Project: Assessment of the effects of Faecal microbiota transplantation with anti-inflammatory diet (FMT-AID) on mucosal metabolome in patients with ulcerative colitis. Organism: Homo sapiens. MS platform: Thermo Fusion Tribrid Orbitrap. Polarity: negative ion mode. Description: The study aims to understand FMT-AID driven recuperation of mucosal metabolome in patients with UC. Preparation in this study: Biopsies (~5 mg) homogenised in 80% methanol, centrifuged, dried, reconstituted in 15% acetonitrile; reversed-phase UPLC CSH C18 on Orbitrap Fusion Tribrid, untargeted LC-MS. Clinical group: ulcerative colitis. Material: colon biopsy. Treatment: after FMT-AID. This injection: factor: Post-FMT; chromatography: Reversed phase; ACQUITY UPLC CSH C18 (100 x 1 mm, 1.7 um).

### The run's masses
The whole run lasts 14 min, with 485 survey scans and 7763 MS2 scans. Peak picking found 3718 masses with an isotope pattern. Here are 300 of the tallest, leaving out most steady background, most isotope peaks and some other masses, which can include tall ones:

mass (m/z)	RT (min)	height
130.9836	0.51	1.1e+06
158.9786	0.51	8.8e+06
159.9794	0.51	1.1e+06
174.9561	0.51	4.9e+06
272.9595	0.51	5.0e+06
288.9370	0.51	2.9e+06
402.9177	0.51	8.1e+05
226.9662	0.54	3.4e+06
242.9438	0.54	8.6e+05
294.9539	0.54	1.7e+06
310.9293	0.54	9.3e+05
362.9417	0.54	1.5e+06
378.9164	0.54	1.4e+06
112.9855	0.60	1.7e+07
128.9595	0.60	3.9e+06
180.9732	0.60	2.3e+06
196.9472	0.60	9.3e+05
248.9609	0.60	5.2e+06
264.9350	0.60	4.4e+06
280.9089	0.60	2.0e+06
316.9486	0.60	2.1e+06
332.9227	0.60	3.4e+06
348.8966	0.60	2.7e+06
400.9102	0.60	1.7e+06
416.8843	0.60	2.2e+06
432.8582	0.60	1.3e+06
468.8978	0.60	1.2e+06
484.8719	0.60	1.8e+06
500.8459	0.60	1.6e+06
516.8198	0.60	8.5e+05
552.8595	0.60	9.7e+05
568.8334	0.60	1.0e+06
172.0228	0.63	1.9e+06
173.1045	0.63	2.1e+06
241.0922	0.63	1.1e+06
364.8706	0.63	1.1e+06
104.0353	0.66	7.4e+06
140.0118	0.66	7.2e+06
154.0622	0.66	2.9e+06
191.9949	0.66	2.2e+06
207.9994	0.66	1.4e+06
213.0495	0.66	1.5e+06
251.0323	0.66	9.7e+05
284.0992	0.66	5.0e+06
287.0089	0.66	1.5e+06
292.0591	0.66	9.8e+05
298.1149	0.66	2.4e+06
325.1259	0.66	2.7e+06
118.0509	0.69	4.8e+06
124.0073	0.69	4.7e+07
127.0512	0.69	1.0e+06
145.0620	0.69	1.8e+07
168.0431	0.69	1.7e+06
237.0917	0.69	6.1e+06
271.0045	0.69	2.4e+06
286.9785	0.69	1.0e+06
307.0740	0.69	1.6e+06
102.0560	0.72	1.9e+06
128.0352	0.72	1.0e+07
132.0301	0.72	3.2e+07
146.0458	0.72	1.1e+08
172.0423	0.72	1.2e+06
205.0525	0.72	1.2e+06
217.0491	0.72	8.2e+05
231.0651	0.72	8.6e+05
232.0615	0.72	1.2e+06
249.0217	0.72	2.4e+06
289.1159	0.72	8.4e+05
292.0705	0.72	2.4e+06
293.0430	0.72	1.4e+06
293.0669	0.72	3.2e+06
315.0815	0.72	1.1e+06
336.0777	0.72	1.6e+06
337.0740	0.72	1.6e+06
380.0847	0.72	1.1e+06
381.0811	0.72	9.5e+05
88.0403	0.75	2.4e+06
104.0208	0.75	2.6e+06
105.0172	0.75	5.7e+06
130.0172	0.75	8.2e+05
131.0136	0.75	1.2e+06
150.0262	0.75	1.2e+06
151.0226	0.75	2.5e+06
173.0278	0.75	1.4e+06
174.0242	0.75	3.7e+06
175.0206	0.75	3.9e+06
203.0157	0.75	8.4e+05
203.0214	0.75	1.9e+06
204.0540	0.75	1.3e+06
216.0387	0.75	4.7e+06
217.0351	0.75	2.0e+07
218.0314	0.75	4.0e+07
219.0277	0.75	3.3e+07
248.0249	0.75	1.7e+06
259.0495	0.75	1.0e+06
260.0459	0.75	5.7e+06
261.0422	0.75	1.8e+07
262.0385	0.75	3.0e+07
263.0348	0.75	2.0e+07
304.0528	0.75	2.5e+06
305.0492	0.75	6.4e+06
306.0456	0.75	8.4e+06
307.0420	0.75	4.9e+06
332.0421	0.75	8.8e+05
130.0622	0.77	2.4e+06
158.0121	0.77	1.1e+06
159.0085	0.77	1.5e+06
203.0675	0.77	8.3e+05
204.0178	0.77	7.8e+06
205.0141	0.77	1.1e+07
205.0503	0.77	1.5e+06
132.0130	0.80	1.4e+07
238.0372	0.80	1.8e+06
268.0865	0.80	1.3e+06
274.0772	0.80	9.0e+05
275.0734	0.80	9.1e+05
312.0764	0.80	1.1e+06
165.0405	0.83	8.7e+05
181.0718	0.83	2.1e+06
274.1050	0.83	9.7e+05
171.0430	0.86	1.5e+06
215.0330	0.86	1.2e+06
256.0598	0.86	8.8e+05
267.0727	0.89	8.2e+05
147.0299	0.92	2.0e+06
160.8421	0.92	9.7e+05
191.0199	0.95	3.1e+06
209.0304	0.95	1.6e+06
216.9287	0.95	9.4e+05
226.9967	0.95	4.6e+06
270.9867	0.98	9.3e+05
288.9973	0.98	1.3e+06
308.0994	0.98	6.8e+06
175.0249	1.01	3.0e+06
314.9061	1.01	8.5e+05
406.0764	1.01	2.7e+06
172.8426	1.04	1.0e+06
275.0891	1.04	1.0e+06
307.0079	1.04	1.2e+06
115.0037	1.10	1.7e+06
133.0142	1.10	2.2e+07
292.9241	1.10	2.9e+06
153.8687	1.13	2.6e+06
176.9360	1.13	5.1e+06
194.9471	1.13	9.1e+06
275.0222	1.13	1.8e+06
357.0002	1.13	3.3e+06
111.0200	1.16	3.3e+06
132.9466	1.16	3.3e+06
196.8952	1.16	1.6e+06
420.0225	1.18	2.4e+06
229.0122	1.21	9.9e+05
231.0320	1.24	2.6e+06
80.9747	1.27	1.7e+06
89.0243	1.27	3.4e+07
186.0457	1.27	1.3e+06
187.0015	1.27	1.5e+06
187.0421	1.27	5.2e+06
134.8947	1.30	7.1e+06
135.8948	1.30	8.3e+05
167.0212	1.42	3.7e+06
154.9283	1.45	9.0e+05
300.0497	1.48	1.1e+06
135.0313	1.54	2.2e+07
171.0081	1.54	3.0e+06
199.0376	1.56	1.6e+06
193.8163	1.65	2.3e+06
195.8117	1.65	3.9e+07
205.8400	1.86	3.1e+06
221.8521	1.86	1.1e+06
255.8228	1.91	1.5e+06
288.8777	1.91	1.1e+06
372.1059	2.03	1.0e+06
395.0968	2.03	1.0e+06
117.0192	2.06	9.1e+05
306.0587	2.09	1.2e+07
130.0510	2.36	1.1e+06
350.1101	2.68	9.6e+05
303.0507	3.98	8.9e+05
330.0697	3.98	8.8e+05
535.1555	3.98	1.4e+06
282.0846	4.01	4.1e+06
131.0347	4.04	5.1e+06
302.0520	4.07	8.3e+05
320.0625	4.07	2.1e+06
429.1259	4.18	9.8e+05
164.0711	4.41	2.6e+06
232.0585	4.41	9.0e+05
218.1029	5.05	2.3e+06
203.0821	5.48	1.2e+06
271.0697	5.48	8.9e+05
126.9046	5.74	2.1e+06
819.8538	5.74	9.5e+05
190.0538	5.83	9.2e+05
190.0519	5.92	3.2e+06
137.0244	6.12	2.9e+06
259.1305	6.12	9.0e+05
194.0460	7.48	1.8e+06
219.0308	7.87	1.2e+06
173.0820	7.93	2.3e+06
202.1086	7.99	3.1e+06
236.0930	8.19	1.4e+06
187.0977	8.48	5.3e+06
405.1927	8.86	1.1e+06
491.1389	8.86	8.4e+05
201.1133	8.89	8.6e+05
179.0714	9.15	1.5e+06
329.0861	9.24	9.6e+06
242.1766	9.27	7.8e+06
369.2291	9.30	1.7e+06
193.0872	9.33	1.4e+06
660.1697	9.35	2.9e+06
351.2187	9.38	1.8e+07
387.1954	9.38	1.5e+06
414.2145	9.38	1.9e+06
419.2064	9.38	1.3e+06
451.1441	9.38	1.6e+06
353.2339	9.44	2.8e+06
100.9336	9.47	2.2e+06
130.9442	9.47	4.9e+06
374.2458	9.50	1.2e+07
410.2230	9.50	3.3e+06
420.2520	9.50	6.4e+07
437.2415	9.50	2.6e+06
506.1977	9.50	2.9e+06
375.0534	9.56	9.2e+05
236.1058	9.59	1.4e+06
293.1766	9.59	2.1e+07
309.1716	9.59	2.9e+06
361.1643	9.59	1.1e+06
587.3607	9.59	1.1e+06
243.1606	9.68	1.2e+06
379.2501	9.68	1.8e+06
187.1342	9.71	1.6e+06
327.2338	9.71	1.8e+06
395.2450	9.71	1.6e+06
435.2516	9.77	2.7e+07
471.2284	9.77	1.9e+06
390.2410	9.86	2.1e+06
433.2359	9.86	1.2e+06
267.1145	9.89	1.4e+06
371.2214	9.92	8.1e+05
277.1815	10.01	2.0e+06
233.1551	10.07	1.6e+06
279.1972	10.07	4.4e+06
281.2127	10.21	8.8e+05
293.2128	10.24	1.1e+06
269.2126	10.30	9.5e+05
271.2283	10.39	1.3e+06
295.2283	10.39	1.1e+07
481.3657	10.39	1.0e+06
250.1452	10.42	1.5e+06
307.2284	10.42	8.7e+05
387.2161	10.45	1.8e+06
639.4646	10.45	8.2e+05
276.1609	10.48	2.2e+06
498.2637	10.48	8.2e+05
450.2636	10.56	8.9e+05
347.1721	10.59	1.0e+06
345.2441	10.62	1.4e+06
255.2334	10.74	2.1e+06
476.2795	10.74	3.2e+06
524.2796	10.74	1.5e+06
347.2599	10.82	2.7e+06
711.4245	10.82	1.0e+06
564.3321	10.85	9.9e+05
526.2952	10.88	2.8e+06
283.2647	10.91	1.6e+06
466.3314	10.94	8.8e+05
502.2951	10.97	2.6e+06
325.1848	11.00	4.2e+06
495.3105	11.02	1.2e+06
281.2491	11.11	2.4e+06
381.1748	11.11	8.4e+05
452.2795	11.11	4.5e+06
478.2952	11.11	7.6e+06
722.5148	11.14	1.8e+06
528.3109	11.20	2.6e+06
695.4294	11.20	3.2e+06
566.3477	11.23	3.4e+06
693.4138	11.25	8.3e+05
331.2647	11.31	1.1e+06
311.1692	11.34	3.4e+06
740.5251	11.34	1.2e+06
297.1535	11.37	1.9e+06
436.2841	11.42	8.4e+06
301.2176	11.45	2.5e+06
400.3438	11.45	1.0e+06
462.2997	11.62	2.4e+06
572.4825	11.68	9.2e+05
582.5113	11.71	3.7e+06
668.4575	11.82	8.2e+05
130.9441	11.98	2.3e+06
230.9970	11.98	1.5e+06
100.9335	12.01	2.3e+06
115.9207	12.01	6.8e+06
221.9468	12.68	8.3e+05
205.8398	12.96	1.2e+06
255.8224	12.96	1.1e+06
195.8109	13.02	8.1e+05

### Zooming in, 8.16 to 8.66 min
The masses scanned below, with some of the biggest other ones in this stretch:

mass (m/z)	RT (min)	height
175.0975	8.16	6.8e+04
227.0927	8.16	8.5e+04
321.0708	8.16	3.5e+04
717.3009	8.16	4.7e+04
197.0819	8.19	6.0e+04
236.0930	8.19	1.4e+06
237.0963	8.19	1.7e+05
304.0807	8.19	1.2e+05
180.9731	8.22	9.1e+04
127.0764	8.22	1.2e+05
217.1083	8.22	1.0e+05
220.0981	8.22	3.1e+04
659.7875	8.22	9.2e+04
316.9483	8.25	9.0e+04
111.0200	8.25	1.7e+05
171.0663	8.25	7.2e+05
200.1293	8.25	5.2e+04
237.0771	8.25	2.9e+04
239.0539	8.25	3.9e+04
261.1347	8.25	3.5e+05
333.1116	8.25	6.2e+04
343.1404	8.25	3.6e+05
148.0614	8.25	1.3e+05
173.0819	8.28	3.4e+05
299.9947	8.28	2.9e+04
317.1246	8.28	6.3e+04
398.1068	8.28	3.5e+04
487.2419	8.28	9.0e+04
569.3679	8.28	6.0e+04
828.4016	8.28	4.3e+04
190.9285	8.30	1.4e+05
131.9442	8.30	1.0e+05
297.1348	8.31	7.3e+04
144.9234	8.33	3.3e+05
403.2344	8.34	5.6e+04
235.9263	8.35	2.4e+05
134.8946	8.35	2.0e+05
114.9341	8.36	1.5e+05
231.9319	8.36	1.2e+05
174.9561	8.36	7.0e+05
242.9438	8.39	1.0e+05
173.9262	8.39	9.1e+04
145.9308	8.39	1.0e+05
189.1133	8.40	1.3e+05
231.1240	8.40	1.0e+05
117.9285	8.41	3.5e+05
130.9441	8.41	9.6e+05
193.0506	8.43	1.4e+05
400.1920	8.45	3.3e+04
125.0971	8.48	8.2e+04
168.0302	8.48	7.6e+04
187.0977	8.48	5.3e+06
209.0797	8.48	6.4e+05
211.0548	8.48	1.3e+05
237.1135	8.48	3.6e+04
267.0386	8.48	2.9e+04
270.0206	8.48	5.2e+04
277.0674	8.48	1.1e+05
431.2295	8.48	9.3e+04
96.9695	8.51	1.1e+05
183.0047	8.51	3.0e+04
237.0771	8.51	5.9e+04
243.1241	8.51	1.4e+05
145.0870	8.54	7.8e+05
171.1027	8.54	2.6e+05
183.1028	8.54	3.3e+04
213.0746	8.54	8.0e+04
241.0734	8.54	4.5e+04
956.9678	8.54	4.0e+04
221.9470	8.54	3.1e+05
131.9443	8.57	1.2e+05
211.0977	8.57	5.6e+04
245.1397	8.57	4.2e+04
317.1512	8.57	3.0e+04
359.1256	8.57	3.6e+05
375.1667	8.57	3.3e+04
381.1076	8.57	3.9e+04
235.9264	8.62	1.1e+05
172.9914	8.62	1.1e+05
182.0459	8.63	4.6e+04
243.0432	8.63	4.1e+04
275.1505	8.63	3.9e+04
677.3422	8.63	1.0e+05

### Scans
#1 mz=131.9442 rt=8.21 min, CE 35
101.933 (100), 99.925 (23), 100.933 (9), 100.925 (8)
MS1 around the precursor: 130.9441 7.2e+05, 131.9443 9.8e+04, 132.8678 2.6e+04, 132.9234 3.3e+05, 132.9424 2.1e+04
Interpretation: Reads as inorganic or metal-containing ion. Confidence 0.80.

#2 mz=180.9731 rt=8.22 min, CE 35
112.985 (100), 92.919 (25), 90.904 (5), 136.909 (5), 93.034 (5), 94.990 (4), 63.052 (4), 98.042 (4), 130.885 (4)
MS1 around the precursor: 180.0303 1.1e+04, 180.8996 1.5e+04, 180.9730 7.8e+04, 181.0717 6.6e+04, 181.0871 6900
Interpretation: Reads as inorganic or metal-containing ion. Confidence 0.80. The spectrum may be mixed.

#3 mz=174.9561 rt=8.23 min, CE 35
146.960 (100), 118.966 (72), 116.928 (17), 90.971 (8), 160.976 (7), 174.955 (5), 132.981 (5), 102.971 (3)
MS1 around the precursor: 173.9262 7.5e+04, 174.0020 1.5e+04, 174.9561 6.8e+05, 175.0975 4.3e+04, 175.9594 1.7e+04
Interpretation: Reads as calcium adduct ion (CaC3H3O6-). Confidence 0.89.

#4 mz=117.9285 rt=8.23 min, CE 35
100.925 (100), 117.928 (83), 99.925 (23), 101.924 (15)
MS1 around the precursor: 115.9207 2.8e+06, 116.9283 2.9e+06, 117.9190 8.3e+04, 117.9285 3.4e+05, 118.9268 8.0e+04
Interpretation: Reads as inorganic or metal-containing ion. A better scan would help confirm this. Confidence 0.78.

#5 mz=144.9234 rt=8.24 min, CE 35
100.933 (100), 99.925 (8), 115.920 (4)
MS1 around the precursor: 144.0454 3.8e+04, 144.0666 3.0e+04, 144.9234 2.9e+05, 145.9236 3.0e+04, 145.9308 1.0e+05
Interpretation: Reads as inorganic or metal-containing ion. Confidence 0.80.

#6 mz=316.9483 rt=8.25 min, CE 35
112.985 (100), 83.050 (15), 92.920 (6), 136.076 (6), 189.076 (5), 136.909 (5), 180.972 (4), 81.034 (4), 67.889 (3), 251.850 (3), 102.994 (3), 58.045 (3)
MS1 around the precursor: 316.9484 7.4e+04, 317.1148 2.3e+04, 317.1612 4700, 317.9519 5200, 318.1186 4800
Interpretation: Reads as inorganic or metal-containing ion. A better scan would help confirm this. Confidence 0.78.

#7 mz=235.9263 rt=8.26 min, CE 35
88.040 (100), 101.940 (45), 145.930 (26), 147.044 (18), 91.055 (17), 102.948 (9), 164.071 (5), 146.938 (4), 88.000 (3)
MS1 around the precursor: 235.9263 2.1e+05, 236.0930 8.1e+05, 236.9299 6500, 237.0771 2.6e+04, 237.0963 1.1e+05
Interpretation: Reads as inorganic or metal-containing ion. Confidence 0.80. The spectrum may be mixed.

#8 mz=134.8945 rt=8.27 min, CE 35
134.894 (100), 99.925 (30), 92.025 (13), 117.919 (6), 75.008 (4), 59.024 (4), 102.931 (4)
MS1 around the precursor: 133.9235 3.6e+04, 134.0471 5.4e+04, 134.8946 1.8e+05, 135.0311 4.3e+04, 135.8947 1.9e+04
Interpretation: Reads as inorganic or metal-containing ion. Confidence 0.80.

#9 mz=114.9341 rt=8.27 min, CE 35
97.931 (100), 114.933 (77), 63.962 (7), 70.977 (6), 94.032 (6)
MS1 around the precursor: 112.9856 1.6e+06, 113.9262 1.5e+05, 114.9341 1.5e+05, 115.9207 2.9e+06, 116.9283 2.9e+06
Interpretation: Reads as inorganic or metal-containing ion. Confidence 0.65.

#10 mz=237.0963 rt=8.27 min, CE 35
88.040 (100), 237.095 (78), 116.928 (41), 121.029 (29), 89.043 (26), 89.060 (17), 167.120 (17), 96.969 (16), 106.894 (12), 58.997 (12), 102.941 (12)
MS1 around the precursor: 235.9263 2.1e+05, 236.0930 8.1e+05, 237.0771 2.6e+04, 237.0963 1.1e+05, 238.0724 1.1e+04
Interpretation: Likely formula C12H15NO4 ([M-H]-, ion C12H14NO4-). What was isolated is the M+1 isotope of that ion. Confidence 0.77.

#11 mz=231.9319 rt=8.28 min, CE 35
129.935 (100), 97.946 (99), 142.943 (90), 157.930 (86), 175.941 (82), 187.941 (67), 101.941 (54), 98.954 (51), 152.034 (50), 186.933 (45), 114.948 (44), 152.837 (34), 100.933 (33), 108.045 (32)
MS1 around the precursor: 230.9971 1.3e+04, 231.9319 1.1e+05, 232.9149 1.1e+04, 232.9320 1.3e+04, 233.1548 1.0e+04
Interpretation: Reads as inorganic or metal-containing ion. Confidence 0.80.

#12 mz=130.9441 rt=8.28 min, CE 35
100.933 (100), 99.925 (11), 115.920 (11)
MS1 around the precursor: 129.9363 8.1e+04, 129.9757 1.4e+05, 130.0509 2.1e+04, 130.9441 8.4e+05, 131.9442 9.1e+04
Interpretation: Reads as inorganic or metal-containing ion. Confidence 0.80.

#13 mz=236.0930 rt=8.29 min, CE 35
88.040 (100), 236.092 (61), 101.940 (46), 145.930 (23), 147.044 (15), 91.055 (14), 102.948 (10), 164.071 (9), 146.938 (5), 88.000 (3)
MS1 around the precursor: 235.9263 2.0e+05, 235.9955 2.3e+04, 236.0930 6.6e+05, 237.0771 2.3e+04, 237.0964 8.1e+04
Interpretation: Likely formula C12H15NO4 ([M-H]-, ion C12H14NO4-). Confidence 0.89. Likely class: Carboxylic acids and derivatives. A better scan would help confirm this.
Fragment ions: 88.040 C3H6NO2-; 91.055 C7H7-; 147.044 C9H7O2- (loss of C3H7NO2); 164.071 C9H10NO2- (loss of C3H4O2); 236.092 precursor
Possible structures for C12H15NO4 [M-H]- (probability): 1-carboxyethylphenylalanine, CC(NC(Cc1ccccc1)C(=O)O)C(=O)O: 9%; 2-[(2-methoxyacetyl)amino]-3-phenylpropanoic acid, COCC(=O)NC(Cc1ccccc1)C(=O)O: 8%; N-lactoyl-phenylalanine, CC(O)C(=O)NC(Cc1ccccc1)C(=O)O: 7%; none of these: 76%

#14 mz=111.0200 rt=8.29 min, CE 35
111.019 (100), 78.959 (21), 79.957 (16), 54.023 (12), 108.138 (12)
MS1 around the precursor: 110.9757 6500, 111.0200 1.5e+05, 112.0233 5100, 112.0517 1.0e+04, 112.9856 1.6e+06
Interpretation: Tentative composition C4H3N2O2-.

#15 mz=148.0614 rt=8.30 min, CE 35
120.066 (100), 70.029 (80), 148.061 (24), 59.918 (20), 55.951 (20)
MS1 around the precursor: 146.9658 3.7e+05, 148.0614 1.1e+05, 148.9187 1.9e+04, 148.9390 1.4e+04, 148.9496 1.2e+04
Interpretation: Tentative composition C5H10NO4-. Confidence 0.88.
Fragment ions: 70.029 C3H4NO- (loss of C2H6O3); 120.066 C4H10NO3- (loss of CO); 148.061 precursor

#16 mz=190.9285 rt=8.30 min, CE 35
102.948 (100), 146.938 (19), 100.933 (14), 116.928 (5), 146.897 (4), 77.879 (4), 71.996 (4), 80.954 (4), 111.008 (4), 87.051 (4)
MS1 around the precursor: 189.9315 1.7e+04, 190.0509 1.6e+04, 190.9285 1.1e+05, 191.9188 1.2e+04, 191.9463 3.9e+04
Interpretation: Reads as inorganic or metal-containing ion. Confidence 0.80.

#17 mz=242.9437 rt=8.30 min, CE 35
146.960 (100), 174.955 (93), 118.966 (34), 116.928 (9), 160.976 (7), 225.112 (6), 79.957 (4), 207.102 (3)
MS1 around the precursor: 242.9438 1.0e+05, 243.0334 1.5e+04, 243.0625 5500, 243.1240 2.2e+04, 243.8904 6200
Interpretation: Reads as inorganic or metal-containing ion. A better scan would help confirm this. Confidence 0.78.

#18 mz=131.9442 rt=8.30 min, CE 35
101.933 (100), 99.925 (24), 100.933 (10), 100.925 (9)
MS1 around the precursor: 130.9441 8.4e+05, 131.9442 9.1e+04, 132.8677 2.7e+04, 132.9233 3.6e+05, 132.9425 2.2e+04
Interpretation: Reads as inorganic or metal-containing ion. Confidence 0.80.

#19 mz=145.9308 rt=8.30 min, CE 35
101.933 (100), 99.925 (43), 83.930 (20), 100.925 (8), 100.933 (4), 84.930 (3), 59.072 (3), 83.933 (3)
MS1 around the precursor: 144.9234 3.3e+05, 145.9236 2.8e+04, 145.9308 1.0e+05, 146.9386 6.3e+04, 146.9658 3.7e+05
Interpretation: Reads as inorganic or metal-containing ion. Confidence 0.80.

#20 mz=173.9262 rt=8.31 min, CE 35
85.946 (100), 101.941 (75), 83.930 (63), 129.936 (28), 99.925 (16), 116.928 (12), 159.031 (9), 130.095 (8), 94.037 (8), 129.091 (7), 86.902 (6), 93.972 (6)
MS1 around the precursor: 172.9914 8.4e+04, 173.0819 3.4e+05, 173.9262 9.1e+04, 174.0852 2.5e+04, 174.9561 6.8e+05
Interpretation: Reads as inorganic or metal-containing ion. Confidence 0.80.

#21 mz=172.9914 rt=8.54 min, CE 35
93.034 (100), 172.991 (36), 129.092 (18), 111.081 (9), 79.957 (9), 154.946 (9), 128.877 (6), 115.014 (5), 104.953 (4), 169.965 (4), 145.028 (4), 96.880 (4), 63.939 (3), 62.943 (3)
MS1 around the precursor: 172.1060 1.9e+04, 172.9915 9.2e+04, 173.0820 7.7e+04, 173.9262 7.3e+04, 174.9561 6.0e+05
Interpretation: Likely formula C6H6O4S ([M-H]-, ion C6H5O4S-). A better scan would help confirm this. Confidence 0.87. The spectrum may be mixed.
Fragment ions: 93.034 C6H5O- (loss of SO3); 172.991 precursor
Possible structures for C6H6O4S [M-H]- (probability): Phenylsulfate, O=S(=O)(O)Oc1ccccc1: 39%; O-phenolsulfonic acid, O=S(=O)(O)c1ccccc1O: 9%; Phenolsulfonic acid, O=S(=O)(O)c1ccc(O)cc1: 3%; none of these: 49%

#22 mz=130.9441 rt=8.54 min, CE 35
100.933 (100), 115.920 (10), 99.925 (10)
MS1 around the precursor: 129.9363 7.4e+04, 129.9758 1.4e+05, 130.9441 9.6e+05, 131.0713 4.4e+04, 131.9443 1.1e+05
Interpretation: Reads as inorganic or metal-containing ion. Confidence 0.80.

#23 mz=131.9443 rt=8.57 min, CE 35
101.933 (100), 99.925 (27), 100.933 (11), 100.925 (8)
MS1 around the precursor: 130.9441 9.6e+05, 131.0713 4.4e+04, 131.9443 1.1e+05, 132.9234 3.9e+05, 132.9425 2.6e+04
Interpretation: Reads as inorganic or metal-containing ion. Confidence 0.80.

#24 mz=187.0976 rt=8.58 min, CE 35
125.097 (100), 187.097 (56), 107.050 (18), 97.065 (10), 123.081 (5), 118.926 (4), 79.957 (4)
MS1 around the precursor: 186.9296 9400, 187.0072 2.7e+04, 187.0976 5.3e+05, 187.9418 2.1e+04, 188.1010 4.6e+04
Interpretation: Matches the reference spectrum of Azelaic acid. Formula C9H16O4, ion [M-H]-, structure O=C(O)CCCCCCCC(=O)O. Shorthand FA 9:1;O2. Stereochemistry is not determined.
Fragment ions: 97.065 C6H9O- (loss of C3H6O3); 123.081 C8H11O- (loss of CH2O2 + H2O); 125.097 C8H13O- (loss of CH2O3); 187.097 precursor

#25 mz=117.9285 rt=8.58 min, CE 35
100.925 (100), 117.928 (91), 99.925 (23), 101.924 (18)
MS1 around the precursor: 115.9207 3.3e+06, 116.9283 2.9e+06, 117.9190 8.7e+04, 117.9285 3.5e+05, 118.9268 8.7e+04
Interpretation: Reads as inorganic or metal-containing ion. A better scan would help confirm this. Confidence 0.78.

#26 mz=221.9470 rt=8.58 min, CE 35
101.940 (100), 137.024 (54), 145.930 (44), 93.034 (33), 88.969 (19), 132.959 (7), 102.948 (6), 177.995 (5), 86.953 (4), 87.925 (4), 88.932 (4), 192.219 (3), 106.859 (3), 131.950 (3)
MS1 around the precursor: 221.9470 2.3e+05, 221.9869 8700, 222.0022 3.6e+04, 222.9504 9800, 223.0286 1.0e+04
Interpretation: Reads as iron adduct ion (FeC4H6O7-). Confidence 0.80.

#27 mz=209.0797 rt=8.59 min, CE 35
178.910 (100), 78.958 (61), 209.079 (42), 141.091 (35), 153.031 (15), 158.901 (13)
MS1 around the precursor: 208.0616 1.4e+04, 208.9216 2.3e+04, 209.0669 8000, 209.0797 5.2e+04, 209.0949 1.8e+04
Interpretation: Comes out with scan 24, and together they fit one molecule, C9H16O4, as [M-H]- there and [M+Na-2H]- here. So this ion is probably C9H14NaO4-.

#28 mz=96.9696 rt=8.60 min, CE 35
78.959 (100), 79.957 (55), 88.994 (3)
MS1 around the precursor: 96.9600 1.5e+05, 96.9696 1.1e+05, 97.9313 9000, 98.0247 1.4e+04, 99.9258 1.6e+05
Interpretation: Tentative composition CH2ClO3-. A better scan would help confirm this. Confidence 0.82. The spectrum may be mixed.
Fragment ions: 78.959 CClO2- (loss of H2O)
Possible structures for CH3ClO3 [M-H]- (probability): chloromethanetriol, OC(O)(O)Cl: 26%; none of these: 74%

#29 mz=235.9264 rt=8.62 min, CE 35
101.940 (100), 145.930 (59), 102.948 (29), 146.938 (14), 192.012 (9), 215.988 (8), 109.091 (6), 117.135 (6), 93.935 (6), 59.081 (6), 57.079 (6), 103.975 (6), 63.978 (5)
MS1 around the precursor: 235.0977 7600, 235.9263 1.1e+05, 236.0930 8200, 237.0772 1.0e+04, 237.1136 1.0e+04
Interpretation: Reads as inorganic or metal-containing ion. Confidence 0.80.

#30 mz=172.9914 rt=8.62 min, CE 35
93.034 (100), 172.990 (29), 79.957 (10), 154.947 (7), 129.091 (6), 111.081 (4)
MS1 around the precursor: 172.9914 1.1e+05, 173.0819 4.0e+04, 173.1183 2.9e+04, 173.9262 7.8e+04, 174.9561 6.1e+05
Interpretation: Likely formula C6H6O4S ([M-H]-, ion C6H5O4S-). A better scan would help confirm this. Confidence 0.84.
Fragment ions: 93.034 C6H5O- (loss of SO3); 172.990 precursor
Possible structures for C6H6O4S [M-H]- (probability): O-phenolsulfonic acid, O=S(=O)(O)c1ccccc1O: 14%; Phenylsulfate, O=S(=O)(O)Oc1ccccc1: 7%; m-Phenolsulfonic acid, O=S(=O)(O)c1cccc(O)c1: 6%; Phenolsulfonic acid, O=S(=O)(O)c1ccc(O)cc1: 5%; none of these: 68%

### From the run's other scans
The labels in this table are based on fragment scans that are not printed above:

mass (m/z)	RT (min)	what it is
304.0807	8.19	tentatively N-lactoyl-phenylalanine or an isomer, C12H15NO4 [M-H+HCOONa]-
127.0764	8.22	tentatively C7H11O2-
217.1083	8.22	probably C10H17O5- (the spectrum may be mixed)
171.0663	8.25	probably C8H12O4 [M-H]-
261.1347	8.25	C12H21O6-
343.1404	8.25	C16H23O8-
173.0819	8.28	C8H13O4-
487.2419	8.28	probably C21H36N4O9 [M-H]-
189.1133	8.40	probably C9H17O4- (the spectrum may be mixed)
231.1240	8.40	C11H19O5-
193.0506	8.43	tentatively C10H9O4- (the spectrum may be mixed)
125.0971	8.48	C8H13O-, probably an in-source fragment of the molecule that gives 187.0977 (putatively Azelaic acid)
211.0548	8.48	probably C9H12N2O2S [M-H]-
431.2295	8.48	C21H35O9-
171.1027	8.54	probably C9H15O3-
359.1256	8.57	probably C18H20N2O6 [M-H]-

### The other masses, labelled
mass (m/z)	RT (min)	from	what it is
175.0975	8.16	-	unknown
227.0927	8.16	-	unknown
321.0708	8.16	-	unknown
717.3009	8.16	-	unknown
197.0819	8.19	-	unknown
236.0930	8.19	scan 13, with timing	probably [M-H]- of the molecule that gives 304.0807 (tentatively N-lactoyl-phenylalanine or an isomer)
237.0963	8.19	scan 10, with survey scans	probably an isotope peak of 236.0930
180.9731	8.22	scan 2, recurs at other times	probably an inorganic or metal-containing ion (perhaps background, or a peak's tail)
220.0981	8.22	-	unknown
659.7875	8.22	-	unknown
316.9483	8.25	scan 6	probably an inorganic or metal-containing ion
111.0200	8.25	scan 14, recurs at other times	tentatively C4H3N2O2- (perhaps background, or a peak's tail)
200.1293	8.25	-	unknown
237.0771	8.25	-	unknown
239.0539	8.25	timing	probably [M-H+HCOONa]- of the molecule that gives 171.0663 (C8H12O4)
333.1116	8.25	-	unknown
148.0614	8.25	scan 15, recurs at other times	tentatively C5H10NO4- (perhaps background, or a peak's tail)
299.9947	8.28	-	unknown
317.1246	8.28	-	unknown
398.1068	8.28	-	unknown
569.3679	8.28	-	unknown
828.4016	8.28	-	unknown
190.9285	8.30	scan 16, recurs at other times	probably an inorganic or metal-containing ion (perhaps background, or a peak's tail)
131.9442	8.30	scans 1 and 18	probably an inorganic or metal-containing ion
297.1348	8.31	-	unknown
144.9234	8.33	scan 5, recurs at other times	probably an inorganic or metal-containing ion (perhaps background, or a peak's tail)
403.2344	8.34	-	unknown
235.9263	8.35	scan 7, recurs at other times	probably an inorganic or metal-containing ion (perhaps background, or a peak's tail)
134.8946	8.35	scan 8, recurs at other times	probably an inorganic or metal-containing ion (perhaps background, or a peak's tail)
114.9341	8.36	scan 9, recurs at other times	probably an inorganic or metal-containing ion (perhaps background, or a peak's tail)
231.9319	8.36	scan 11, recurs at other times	probably an inorganic or metal-containing ion (perhaps background, or a peak's tail)
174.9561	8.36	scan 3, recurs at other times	probably a calcium adduct ion (perhaps background, or a peak's tail)
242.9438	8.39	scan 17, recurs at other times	probably an inorganic or metal-containing ion (perhaps background, or a peak's tail)
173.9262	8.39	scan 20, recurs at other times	probably an inorganic or metal-containing ion (perhaps background, or a peak's tail)
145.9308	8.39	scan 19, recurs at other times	probably an inorganic or metal-containing ion (perhaps background, or a peak's tail)
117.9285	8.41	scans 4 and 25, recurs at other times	probably an inorganic or metal-containing ion (perhaps background, or a peak's tail)
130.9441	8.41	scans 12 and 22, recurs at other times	probably an inorganic or metal-containing ion (perhaps background, or a peak's tail)
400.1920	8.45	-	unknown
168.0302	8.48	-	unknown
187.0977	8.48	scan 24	putatively Azelaic acid, C9H16O4 [M-H]-
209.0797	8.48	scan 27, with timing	probably [M+Na-2H]- of the molecule that gives 187.0977 (putatively Azelaic acid)
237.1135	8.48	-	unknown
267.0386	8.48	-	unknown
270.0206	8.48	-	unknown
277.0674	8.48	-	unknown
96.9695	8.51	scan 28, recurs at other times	tentatively CH2ClO3- (the spectrum may be mixed) (perhaps background, or a peak's tail)
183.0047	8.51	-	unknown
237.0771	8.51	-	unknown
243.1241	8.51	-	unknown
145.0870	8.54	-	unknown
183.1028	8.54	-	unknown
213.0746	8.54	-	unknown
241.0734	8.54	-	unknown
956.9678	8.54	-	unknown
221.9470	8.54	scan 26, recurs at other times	probably an iron adduct ion (perhaps background, or a peak's tail)
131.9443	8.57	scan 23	probably an inorganic or metal-containing ion
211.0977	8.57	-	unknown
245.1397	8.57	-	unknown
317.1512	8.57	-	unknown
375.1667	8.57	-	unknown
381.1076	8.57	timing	probably [M+Na-2H]- of the molecule that gives 359.1256 (C18H20N2O6)
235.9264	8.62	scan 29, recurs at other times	probably an inorganic or metal-containing ion (perhaps background, or a peak's tail)
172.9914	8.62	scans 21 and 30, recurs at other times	probably C6H6O4S [M-H]- (the spectrum may be mixed) (perhaps background, or a peak's tail)
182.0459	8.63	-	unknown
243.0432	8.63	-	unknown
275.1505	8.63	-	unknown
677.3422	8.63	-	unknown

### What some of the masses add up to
- At 8.19 min, 2 masses probably come from one molecule, tentatively N-lactoyl-phenylalanine or an isomer (C12H15NO4): 304.0807 [M-H+HCOONa]- and 236.0930 [M-H]-.
- At 8.25 min, 2 masses probably come from one molecule, C8H12O4: 171.0663 [M-H]- and 239.0539 [M-H+HCOONa]-.
- At 8.48 min, 3 masses probably come from one molecule, putatively Azelaic acid (C9H16O4): 187.0977 [M-H]-, 209.0797 [M+Na-2H]- and 125.0971 fragment.
- At 8.57 min, 2 masses probably come from one molecule, C18H20N2O6: 359.1256 [M-H]- and 381.1076 [M+Na-2H]-.